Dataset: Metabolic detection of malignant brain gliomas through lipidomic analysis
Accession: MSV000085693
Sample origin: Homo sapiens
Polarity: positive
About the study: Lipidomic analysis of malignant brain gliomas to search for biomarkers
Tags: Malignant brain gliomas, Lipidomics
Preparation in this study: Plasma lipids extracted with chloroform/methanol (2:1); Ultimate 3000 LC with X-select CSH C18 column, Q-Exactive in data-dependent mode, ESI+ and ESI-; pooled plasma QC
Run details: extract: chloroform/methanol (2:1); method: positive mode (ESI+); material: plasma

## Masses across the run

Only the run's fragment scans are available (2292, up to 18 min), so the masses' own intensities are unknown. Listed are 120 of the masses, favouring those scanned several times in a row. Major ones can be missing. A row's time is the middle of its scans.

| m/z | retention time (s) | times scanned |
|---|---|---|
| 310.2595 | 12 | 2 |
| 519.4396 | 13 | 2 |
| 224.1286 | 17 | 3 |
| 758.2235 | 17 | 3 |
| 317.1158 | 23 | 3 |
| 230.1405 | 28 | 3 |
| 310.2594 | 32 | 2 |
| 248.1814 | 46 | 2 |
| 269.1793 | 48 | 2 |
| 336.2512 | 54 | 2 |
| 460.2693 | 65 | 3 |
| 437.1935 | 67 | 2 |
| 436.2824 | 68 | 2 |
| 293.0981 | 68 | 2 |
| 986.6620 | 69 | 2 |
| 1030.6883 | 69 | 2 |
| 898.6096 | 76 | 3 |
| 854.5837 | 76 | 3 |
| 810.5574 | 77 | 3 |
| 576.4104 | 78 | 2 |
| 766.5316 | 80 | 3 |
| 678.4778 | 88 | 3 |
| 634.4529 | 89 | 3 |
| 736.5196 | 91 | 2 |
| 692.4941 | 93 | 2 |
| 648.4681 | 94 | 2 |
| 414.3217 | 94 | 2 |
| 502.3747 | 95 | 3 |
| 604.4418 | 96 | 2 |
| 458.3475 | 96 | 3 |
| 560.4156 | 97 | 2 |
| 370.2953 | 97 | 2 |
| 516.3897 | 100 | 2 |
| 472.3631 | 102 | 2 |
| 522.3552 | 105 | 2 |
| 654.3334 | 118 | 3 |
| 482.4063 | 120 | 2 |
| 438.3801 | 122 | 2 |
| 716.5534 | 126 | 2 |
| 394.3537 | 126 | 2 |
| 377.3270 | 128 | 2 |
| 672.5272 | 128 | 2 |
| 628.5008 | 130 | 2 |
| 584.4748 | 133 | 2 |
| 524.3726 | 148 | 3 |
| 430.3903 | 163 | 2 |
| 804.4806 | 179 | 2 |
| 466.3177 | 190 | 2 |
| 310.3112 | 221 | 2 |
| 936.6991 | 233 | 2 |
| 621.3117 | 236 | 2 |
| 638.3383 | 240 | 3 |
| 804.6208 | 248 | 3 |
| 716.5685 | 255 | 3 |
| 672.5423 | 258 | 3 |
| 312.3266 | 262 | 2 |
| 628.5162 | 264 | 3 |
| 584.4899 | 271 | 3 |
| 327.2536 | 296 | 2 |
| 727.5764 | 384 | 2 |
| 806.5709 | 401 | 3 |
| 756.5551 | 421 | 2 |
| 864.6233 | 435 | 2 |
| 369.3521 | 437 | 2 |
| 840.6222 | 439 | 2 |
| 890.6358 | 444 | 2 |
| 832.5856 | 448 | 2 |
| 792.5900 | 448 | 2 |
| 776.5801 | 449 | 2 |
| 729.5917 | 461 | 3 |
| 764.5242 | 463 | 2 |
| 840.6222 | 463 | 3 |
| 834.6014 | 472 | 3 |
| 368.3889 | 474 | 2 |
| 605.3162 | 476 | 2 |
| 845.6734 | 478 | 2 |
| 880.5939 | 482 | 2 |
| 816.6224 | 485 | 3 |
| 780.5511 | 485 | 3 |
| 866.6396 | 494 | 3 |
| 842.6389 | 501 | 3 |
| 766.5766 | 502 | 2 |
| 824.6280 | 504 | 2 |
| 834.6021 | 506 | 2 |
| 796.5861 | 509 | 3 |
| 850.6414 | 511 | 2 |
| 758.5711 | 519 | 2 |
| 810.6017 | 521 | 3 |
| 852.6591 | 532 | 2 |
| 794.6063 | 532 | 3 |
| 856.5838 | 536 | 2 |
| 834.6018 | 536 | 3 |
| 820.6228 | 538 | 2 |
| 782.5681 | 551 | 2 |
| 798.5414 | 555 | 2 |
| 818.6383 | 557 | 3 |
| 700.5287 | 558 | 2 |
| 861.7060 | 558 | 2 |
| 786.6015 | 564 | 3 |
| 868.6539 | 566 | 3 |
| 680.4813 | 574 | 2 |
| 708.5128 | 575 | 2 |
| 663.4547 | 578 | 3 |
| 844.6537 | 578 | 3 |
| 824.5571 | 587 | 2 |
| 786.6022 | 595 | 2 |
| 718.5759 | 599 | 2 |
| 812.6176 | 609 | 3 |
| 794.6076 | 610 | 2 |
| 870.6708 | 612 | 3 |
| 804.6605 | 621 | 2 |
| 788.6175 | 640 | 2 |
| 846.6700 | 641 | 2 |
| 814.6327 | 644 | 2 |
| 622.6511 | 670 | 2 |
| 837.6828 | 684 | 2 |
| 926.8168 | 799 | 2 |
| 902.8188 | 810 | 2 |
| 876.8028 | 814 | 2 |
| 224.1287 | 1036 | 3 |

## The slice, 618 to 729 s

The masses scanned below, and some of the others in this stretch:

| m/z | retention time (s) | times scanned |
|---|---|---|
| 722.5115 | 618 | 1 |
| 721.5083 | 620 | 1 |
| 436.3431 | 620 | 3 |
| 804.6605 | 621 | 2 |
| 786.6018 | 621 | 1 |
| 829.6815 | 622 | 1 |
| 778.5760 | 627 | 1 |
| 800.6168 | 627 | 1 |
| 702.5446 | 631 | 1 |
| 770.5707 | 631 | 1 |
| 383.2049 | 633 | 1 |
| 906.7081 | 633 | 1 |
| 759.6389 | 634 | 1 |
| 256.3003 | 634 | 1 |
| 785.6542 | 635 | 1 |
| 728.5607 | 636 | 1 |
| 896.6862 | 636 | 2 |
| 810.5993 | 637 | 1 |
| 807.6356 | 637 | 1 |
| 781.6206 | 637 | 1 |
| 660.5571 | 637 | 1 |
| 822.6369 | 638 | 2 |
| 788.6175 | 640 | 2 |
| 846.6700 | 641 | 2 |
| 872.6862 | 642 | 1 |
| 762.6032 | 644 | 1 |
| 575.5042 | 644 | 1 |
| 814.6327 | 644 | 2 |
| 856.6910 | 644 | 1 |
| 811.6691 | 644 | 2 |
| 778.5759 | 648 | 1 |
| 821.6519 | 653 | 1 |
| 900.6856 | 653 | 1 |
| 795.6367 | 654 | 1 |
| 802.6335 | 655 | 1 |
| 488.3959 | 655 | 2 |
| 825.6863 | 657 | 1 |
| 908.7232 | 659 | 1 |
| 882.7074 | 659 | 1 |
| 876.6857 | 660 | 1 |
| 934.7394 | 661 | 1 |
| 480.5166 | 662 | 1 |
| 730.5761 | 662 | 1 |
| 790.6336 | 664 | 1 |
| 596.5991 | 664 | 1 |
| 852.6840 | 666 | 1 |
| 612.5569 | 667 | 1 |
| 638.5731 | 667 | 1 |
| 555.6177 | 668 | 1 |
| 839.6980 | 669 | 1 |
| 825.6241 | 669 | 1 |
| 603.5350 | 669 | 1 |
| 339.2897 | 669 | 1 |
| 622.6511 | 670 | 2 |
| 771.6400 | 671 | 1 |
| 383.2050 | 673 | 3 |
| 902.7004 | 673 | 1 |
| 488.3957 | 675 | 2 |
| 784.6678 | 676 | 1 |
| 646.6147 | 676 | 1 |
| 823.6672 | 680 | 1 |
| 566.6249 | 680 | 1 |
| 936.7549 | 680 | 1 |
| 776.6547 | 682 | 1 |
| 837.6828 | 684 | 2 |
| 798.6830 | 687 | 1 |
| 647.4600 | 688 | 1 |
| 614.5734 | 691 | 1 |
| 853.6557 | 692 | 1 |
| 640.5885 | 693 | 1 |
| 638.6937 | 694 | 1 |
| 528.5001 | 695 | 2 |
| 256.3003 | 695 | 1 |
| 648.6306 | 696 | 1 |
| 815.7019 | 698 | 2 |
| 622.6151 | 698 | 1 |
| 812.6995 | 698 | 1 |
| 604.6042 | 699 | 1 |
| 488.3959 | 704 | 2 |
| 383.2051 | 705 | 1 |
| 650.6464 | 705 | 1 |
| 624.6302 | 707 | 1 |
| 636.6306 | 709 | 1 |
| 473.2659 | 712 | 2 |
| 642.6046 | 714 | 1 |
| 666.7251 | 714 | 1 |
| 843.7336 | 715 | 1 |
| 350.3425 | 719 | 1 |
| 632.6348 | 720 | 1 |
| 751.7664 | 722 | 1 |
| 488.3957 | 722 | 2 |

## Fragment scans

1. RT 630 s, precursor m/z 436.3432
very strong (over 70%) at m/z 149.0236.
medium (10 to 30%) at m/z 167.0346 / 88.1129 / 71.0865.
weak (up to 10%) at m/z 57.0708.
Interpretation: Ion C26H46NO4+, likely [M+NH4]+ of C26H42O4; structure open. Confidence 0.91. Likely class: Benzene and substituted derivatives.
Possible structures for C26H42O4 [M+NH4]+ (probability):
Dinonyl phthalate, CCCCCCCCCOC(=O)c1ccccc1C(=O)OCCCCCCCCC 11%
Octyl decyl phthalate, CCCCCCCCCCOC(=O)c1ccccc1C(=O)OCCCCCCCC 5%
1-O-heptyl 2-O-undecyl benzene-1,2-dicarboxylate, CCCCCCCCCCCOC(=O)c1ccccc1C(=O)OCCCCCCC 4%
bis(2-ethylheptyl) benzene-1,2-dicarboxylate, CCCCCC(CC)COC(=O)c1ccccc1C(=O)OCC(CC)CCCCC 3%
not listed 77%
Peak formulas, by exact mass:
57.0708: C4H9+
71.0865: C5H11+
149.0236: C8H5O3+
167.0346: C8H7O4+

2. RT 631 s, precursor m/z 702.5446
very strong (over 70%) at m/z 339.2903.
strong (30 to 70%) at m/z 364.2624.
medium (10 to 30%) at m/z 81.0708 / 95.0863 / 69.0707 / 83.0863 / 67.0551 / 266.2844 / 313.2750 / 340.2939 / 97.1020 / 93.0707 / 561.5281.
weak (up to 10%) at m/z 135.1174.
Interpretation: Lipid PE O-34:2 (C39H76NO7P, [M+H]+); chains and positions are not fixed. Confidence 0.92.
Peak formulas, by exact mass:
67.0551: C5H7+
69.0707: C5H9+
81.0708: C6H9+
83.0863: C6H11+
93.0707: C7H9+
95.0863: C7H11+
97.1020: C7H13+
135.1174: C10H15+
313.2750: C19H37O3+
339.2903: C21H39O3+
364.2624: C18H39NO4P+
561.5281: C37H69O3+

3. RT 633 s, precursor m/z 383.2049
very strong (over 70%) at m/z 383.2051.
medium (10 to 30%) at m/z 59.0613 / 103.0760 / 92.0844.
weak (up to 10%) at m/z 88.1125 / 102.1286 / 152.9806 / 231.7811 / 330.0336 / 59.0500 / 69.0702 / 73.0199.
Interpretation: Small ions: 103.0760 C5H11O2+, 102.1286 C6H16N+, 88.1125 C5H14N+, 69.0702 C5H9+, 59.0613 C2H7N2+, 59.0500 C3H7O+.

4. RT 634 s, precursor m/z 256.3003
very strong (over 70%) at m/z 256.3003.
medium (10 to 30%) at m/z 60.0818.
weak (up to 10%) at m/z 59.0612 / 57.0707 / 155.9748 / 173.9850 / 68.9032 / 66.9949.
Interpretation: Tentatively Trimethyltetradecylammonium, CCCCCCCCCCCCCC[N+](C)(C)C or a related isomer (C17H38N, [M]+). Confidence 0.70.
Possible structures for C17H38N [M]+ (probability):
Trimethyltetradecylammonium, CCCCCCCCCCCCCC[N+](C)(C)C 39%
not listed 61%
Peak formulas, by exact mass:
57.0707: C4H9+
60.0818: C3H10N+
256.3003: C17H38N+ (precursor)

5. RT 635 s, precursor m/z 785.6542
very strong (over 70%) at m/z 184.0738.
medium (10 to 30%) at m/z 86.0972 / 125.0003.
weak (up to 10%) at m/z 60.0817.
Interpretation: Lipid SM 40:2;O2 (C45H89N2O6P, [M+H]+); chains and positions are not fixed. Confidence 1.00.
Peak formulas, by exact mass:
86.0972: C5H12N+
125.0003: C2H6O4P+
184.0738: C5H15NO4P+

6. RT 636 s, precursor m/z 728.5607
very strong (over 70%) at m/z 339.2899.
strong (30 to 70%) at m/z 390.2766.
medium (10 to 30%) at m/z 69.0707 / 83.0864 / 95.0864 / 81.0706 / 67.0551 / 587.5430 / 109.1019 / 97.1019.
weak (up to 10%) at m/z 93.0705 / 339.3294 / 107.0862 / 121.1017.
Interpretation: The ion is C41H79NO7P+. Confidence 1.00. Likely class: Glycerophospholipids.
Peak formulas, by exact mass:
67.0551: C5H7+
69.0707: C5H9+
81.0706: C6H9+
83.0864: C6H11+
93.0705: C7H9+
95.0864: C7H11+
97.1019: C7H13+
107.0862: C8H11+
109.1019: C8H13+
121.1017: C9H13+
339.2899: C21H39O3+
587.5430: C39H71O3+

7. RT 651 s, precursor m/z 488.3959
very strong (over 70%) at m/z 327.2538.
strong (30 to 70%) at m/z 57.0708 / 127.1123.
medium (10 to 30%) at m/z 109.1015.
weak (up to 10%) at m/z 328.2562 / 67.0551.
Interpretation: Ion formula probably C27H54NO6+.
Peak formulas, by exact mass:
57.0708: C4H9+
67.0551: C5H7+
109.1015: C8H13+
127.1123: C8H15O+
327.2538: C19H35O4+

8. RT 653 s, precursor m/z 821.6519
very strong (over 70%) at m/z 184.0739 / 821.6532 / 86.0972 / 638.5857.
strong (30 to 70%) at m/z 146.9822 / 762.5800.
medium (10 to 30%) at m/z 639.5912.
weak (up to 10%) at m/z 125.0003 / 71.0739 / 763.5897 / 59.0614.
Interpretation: The ion is C46H91N2NaO6P+. Confidence 0.94. Likely class: Sphingolipids.
Peak formulas, by exact mass:
86.0972: C5H12N+
146.9822: C2H5NaO4P+
638.5857: C41H77NNaO2+
762.5800: C43H82NNaO6P+ (loss of C3H9N)
821.6532: C46H91N2NaO6P+ (precursor)

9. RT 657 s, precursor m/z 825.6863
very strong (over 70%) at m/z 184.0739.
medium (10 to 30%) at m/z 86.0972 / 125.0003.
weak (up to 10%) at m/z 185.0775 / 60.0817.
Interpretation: The ion is C48H94N2O6P+. Confidence 0.99.
Peak formulas, by exact mass:
86.0972: C5H12N+
125.0003: C2H6O4P+
184.0739: C5H15NO4P+

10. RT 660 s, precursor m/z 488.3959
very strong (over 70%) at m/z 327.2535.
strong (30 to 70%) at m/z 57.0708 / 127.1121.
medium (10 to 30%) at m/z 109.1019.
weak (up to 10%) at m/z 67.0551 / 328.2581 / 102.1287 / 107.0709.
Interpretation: Ion formula probably C27H54NO6+.
Peak formulas, by exact mass:
57.0708: C4H9+
67.0551: C5H7+
109.1019: C8H13+
127.1121: C8H15O+
327.2535: C19H35O4+

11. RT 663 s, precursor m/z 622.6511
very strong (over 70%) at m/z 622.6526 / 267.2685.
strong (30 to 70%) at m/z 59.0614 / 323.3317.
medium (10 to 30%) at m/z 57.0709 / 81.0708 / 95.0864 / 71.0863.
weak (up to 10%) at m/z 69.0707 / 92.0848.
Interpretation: Ion formula probably C41H84NO2+.

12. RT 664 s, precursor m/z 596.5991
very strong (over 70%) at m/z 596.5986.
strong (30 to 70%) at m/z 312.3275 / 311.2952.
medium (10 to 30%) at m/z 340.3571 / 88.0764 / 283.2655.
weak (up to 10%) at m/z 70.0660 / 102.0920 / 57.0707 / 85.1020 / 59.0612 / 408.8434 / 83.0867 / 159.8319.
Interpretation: The ion is C38H78NO3+. Confidence 1.00. Likely class: Fatty Acyls.
Peak formulas, by exact mass:
57.0707: C4H9+
83.0867: C6H11+
85.1020: C6H13+
283.2655: C18H35O2+
311.2952: C20H39O2+
312.3275: C20H42NO+
596.5986: C38H78NO3+ (precursor)

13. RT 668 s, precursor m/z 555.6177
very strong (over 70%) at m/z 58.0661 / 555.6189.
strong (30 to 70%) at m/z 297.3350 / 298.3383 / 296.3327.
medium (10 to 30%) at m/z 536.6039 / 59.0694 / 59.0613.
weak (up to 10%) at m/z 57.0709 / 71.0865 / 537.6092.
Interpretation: Small ions: 59.0613 C2H7N2+, 58.0661 C3H8N+, 57.0709 C4H9+.

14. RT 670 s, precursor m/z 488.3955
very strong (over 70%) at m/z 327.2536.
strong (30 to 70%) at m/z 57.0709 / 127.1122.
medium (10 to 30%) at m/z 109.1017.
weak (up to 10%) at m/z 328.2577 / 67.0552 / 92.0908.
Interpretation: Ion formula probably C27H54NO6+.
Peak formulas, by exact mass:
57.0709: C4H9+
67.0552: C5H7+
109.1017: C8H13+
127.1122: C8H15O+
327.2536: C19H35O4+

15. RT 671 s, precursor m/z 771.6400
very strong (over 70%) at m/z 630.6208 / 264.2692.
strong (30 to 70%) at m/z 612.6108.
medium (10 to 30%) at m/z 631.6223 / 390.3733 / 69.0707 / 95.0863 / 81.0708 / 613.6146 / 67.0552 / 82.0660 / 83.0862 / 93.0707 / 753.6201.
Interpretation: Ion C44H88N2O6P+, likely [M+H]+ of C44H87N2O6P; structure open. Confidence 0.97. Likely class: Organic phosphoric acids and derivatives.
Peak formulas, by exact mass:
67.0552: C5H7+
69.0707: C5H9+
81.0708: C6H9+
82.0660: C5H8N+
83.0862: C6H11+
93.0707: C7H9+
95.0863: C7H11+
264.2692: C18H34N+
612.6108: C42H78NO+
630.6208: C42H80NO2+

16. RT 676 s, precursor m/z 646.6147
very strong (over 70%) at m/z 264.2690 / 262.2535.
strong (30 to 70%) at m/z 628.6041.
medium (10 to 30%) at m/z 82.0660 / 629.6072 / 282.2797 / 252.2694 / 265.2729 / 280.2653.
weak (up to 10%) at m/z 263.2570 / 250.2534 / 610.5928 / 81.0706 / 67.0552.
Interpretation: Cer 42:3;O2, C42H79NO3, [M+H]+; ceramide by its class-specific fragments. Sum composition; the individual chains are not resolved.
Peak formulas, by exact mass:
67.0552: C5H7+
81.0706: C6H9+
82.0660: C5H8N+
250.2534: C17H32N+
252.2694: C17H34N+
262.2535: C18H32N+
264.2690: C18H34N+
280.2653: C18H34NO+
282.2797: C18H36NO+
628.6041: C42H78NO2+ (loss of H2O)

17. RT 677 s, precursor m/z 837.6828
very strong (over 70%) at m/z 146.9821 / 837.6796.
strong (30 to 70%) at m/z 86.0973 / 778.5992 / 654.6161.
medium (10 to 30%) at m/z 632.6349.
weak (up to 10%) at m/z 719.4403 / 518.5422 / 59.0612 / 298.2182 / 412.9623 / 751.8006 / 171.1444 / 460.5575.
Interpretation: Small ions: 86.0973 C5H12N+, 59.0612 C2H7N2+. Often a marker: 86.0973 (leucine or isoleucine immonium); isomers are possible.

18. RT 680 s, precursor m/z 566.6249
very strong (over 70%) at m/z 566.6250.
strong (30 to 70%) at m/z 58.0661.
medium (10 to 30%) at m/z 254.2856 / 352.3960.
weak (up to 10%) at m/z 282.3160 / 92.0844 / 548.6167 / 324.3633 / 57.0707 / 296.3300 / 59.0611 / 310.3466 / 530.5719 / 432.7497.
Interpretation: The ion is C38H80NO+. Confidence 0.95.
Peak formulas, by exact mass:
57.0707: C4H9+
58.0661: C3H8N+
254.2856: C17H36N+
282.3160: C19H40N+
324.3633: C22H46N+
352.3960: C24H50N+
548.6167: C38H78N+ (loss of H2O)
566.6250: C38H80NO+ (precursor)

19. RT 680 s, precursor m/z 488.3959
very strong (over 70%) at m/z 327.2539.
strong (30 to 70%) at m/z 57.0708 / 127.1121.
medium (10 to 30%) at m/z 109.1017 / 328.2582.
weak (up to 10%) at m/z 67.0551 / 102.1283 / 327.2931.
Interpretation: Ion formula probably C27H54NO6+.
Peak formulas, by exact mass:
57.0708: C4H9+
109.1017: C8H13+
127.1121: C8H15O+
327.2539: C19H35O4+

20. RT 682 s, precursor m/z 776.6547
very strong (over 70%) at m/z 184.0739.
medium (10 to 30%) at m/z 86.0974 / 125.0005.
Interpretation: Level 3: PC O-36:0 | C44H90NO7P | [M+H]+.
Peak formulas, by exact mass:
86.0974: C5H12N+
125.0005: C2H6O4P+
184.0739: C5H15NO4P+

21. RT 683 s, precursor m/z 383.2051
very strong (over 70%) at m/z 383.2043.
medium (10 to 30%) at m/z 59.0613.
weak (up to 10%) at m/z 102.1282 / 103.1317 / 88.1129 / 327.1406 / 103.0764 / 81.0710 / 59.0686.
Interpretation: Ion formula probably C18H32NaO7+. A better scan would help confirm this.

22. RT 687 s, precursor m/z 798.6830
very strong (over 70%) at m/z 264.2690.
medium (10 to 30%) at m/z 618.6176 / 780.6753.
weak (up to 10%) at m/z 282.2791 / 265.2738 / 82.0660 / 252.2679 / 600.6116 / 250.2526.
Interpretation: Lipid: HexCer 18:1;O2/23:0 (C47H91NO8, [M+H]+).
Peak formulas, by exact mass:
82.0660: C5H8N+
264.2690: C18H34N+
600.6116: C41H78NO+
780.6753: C47H90NO7+ (loss of H2O)

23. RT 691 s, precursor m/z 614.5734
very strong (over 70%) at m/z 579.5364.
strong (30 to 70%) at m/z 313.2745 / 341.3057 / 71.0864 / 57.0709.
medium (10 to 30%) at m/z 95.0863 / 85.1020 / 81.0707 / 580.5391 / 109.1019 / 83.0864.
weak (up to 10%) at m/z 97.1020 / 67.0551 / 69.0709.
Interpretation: DG 16:0_18:0, C37H72O5, [M+NH4]+; diacylglycerol by its class-specific fragments.
Peak formulas, by exact mass:
57.0709: C4H9+
67.0551: C5H7+
69.0709: C5H9+
71.0864: C5H11+
81.0707: C6H9+
83.0864: C6H11+
85.1020: C6H13+
95.0863: C7H11+
97.1020: C7H13+
109.1019: C8H13+
313.2745: C19H37O3+
341.3057: C21H41O3+
579.5364: C37H71O4+ (loss of H2O + NH3)

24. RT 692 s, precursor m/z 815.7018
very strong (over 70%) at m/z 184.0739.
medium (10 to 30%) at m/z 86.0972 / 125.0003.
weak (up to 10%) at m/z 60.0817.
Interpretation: Level 3: SM 42:1;O2 | C47H95N2O6P | [M+H]+.
Peak formulas, by exact mass:
86.0972: C5H12N+
125.0003: C2H6O4P+
184.0739: C5H15NO4P+

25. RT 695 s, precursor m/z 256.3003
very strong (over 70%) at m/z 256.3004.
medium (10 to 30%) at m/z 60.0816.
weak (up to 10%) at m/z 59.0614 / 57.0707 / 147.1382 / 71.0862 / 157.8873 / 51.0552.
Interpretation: The ion is C17H38N+. Confidence 1.00.
Possible structures for C17H38N [M]+ (probability):
Trimethyltetradecylammonium, CCCCCCCCCCCCCC[N+](C)(C)C 18%
not listed 82%
Peak formulas, by exact mass:
57.0707: C4H9+
60.0816: C3H10N+
71.0862: C5H11+
256.3004: C17H38N+ (precursor)

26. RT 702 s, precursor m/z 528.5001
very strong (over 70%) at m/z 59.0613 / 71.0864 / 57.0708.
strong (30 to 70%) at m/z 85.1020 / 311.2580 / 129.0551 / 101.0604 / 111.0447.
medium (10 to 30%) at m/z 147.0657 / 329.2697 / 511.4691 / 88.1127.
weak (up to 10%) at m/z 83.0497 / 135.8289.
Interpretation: Ion C32H66NO4+, likely [M+NH4]+ of C32H62O4; structure open. Confidence 0.91. Likely class: Fatty Acyls.
Possible structures for C32H62O4 [M+NH4]+ (probability):
bis(11-methyldodecyl) hexanedioate, CC(C)CCCCCCCCCCOC(=O)CCCCC(=O)OCCCCCCCCCCC(C)C 16%
ditridecyl hexanedioate, CCCCCCCCCCCCCOC(=O)CCCCC(=O)OCCCCCCCCCCCCC 12%
not listed 72%
Peak formulas, by exact mass:
57.0708: C4H9+
71.0864: C5H11+
83.0497: C5H7O+
85.1020: C6H13+
101.0604: C5H9O2+
111.0447: C6H7O2+
129.0551: C6H9O3+
147.0657: C6H11O4+
329.2697: C19H37O4+

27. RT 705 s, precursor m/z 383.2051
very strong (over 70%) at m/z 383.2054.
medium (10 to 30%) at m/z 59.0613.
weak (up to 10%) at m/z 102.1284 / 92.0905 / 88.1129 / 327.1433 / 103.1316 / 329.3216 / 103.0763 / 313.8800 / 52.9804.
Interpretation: The ion is C18H32NaO7+. Another ion of the same compound would help confirm this.

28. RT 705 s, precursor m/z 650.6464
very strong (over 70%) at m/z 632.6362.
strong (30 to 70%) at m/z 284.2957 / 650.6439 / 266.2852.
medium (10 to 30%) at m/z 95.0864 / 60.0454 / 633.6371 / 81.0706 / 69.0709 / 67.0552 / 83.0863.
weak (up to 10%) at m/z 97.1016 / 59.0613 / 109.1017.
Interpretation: Ion C42H84NO3+, likely [M+H]+ of C42H83NO3; structure open. Confidence 0.96. Likely class: Sphingolipids.
Peak formulas, by exact mass:
60.0454: C2H6NO+
67.0552: C5H7+
69.0709: C5H9+
81.0706: C6H9+
83.0863: C6H11+
95.0864: C7H11+
97.1016: C7H13+
109.1017: C8H13+
266.2852: C18H36N+
284.2957: C18H38NO+
632.6362: C42H82NO2+ (loss of H2O)
650.6439: C42H84NO3+ (precursor)

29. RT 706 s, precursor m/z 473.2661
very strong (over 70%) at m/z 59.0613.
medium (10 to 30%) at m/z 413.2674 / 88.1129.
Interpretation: Small ions: 88.1129 C5H14N+, 59.0613 C2H7N2+. Ranked ion formulas (unconfirmed): C26H37N2O6+, score 0.35.

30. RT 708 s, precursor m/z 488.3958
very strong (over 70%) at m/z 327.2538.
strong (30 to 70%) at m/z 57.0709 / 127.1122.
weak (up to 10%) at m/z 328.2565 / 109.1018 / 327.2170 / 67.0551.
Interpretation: Ion formula probably C27H54NO6+.
Peak formulas, by exact mass:
57.0709: C4H9+
109.1018: C8H13+
127.1122: C8H15O+
327.2538: C19H35O4+

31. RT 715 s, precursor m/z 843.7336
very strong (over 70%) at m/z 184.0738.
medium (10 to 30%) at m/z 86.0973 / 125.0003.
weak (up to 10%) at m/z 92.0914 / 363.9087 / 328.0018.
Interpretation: [M+H]+ of SM 44:1;O2, C49H99N2O6P (rule-based lipid annotation).
Peak formulas, by exact mass:
86.0973: C5H12N+
125.0003: C2H6O4P+
184.0738: C5H15NO4P+

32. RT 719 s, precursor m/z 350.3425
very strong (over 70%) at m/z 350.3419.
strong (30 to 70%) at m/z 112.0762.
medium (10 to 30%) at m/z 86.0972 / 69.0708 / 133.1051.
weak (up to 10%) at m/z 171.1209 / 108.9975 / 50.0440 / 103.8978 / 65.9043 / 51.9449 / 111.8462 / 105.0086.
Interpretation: Ion C23H44NO+, likely [M+H]+ of C23H43NO; structure open. Confidence 0.92.
Peak formulas, by exact mass:
69.0708: C5H9+
86.0972: C5H12N+
112.0762: C6H10NO+
350.3419: C23H44NO+ (precursor)

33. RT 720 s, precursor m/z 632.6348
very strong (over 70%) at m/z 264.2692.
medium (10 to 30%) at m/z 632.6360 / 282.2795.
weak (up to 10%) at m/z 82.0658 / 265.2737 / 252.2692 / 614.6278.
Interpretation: The fragments point to ceramide: Cer 18:1;O2/24:0, C42H83NO3, [M+H-H2O]+.
Peak formulas, by exact mass:
82.0658: C5H8N+
252.2692: C17H34N+
264.2692: C18H34N+
614.6278: C42H80NO+ (loss of H2O)
632.6360: C42H82NO2+ (precursor)

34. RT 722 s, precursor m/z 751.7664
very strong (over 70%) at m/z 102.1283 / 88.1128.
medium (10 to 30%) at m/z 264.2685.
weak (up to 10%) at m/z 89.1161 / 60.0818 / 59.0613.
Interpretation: Ion formula probably C48H99N2O3+. A better scan would help confirm this. Confidence 0.72.
Peak formulas, by exact mass:
88.1128: C5H14N+
102.1283: C6H16N+

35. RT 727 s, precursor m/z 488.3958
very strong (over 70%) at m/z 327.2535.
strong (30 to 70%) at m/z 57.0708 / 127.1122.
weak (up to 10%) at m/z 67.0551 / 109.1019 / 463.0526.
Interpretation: Ion formula probably C27H54NO6+.
Peak formulas, by exact mass:
57.0708: C4H9+
67.0551: C5H7+
109.1019: C8H13+
127.1122: C8H15O+
327.2535: C19H35O4+

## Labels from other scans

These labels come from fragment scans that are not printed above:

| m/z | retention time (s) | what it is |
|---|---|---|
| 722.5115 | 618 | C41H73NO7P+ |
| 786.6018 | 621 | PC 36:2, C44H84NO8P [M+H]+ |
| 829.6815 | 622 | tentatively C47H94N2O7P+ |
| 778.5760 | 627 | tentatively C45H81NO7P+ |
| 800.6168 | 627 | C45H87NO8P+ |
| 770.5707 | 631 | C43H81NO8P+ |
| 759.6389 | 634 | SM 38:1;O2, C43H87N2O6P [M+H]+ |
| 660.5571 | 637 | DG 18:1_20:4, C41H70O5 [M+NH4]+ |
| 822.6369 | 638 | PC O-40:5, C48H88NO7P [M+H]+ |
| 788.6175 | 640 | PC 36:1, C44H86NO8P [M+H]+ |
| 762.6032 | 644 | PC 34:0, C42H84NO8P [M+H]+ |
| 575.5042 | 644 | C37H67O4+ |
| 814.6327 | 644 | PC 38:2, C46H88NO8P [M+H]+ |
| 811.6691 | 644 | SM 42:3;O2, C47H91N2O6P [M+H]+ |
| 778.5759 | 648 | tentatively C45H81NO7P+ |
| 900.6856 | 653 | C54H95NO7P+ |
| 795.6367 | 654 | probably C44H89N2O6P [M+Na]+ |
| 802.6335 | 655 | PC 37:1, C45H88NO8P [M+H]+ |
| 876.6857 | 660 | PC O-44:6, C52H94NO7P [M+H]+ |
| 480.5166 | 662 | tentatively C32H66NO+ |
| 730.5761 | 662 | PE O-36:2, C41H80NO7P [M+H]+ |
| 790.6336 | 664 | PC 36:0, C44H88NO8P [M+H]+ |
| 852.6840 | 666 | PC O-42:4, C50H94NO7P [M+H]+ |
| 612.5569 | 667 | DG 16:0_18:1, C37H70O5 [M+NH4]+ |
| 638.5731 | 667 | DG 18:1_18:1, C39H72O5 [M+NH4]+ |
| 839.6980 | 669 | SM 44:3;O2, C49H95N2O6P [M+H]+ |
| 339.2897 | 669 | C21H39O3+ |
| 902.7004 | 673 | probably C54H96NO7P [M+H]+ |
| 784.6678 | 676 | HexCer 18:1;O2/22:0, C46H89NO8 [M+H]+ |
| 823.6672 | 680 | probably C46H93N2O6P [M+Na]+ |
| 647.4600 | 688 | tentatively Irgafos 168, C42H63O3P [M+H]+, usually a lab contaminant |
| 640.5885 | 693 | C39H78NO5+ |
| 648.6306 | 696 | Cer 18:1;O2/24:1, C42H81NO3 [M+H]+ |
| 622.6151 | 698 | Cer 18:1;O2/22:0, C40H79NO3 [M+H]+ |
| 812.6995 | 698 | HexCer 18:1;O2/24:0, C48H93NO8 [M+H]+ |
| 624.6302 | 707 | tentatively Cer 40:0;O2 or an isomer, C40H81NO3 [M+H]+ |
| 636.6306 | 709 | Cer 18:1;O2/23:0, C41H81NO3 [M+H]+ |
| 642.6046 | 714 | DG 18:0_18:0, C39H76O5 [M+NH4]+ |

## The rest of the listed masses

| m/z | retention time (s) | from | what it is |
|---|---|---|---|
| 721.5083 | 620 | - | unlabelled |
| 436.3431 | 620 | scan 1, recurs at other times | probably C26H42O4 [M+NH4]+ (perhaps background, or a peak's tail) |
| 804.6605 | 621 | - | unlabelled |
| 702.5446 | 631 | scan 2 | PE O-34:2, C39H76NO7P [M+H]+ |
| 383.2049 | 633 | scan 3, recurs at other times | unlabelled (perhaps background, or a peak's tail) |
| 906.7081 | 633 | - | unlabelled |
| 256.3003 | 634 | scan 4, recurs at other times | tentatively Trimethyltetradecylammonium or an isomer, C17H38N [M]+, usually a lab contaminant (perhaps background, or a peak's tail) |
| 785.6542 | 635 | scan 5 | SM 40:2;O2, C45H89N2O6P [M+H]+ |
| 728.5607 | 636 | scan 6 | C41H79NO7P+ |
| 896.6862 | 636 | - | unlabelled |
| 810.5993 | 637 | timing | probably [M+Na]+ of the molecule that gives 788.6175 (PC 36:1) |
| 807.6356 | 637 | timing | probably [M+Na]+ of the molecule that gives 785.6542 (SM 40:2;O2) |
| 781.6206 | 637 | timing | probably [M+Na]+ of the molecule that gives 759.6389 (SM 38:1;O2) |
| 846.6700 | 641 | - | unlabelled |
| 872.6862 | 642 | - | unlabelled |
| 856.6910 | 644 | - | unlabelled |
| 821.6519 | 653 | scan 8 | C46H91N2NaO6P+ |
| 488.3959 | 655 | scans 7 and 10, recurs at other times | tentatively C27H54NO6+ (perhaps background, or a peak's tail) |
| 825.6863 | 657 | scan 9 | C48H94N2O6P+ |
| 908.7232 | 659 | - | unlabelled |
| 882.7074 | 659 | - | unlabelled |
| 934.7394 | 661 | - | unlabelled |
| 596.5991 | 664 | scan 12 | C38H78NO3+ |
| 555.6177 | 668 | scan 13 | unlabelled |
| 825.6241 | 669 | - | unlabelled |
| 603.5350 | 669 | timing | probably [M+H-H2O]+ of the molecule that gives 638.5731 (DG 18:1_18:1) |
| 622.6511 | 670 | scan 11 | tentatively C41H84NO2+ |
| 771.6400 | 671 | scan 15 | probably C44H87N2O6P [M+H]+ |
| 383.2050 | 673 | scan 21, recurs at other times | tentatively C18H32NaO7+ (perhaps background, or a peak's tail) |
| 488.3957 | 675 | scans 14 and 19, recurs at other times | tentatively C27H54NO6+ (perhaps background, or a peak's tail) |
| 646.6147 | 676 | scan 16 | Cer 42:3;O2, C42H79NO3 [M+H]+ |
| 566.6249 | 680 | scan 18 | C38H80NO+ |
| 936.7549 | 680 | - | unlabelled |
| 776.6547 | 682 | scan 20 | PC O-36:0, C44H90NO7P [M+H]+ |
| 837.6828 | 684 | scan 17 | unlabelled |
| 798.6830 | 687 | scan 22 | HexCer 18:1;O2/23:0, C47H91NO8 [M+H]+ |
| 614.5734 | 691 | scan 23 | DG 16:0_18:0, C37H72O5 [M+NH4]+ |
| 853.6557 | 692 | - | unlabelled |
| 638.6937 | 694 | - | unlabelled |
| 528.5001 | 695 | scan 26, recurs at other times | probably C32H62O4 [M+NH4]+ (perhaps background, or a peak's tail) |
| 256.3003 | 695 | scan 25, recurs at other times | C17H38N+ (perhaps background, or a peak's tail) |
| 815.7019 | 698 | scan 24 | SM 42:1;O2, C47H95N2O6P [M+H]+ |
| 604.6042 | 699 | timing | probably [M+H-H2O]+ of the molecule that gives 622.6151 (Cer 18:1;O2/22:0) |
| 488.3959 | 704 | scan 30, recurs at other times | tentatively C27H54NO6+ (perhaps background, or a peak's tail) |
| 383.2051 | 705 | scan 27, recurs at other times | probably C18H32NaO7+ (perhaps background, or a peak's tail) |
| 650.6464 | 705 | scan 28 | probably C42H83NO3 [M+H]+ |
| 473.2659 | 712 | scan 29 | unlabelled |
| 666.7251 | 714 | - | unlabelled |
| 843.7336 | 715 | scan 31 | SM 44:1;O2, C49H99N2O6P [M+H]+ |
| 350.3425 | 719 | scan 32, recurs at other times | probably C23H43NO [M+H]+ (perhaps background, or a peak's tail) |
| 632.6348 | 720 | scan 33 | Cer 18:1;O2/24:0, C42H83NO3 [M+H-H2O]+ |
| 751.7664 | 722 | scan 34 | tentatively C48H99N2O3+ |
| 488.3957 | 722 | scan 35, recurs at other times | tentatively C27H54NO6+ (perhaps background, or a peak's tail) |

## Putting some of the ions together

- At 634 s, 2 masses probably come from one molecule, SM 38:1;O2 (C43H87N2O6P): 759.6389 [M+H]+ and 781.6206 [M+Na]+.
- At 635 s, 2 masses probably come from one molecule, SM 40:2;O2 (C45H89N2O6P): 785.6542 [M+H]+ and 807.6356 [M+Na]+.
- At 640 s, 2 masses probably come from one molecule, PC 36:1 (C44H86NO8P): 788.6175 [M+H]+ and 810.5993 [M+Na]+.
- At 667 s, 2 masses probably come from one molecule, DG 18:1_18:1 (C39H72O5): 638.5731 [M+NH4]+ and 603.5350 [M+H-H2O]+.
- At 698 s, 2 masses probably come from one molecule, Cer 18:1;O2/22:0 (C40H79NO3): 622.6151 [M+H]+ and 604.6042 [M+H-H2O]+.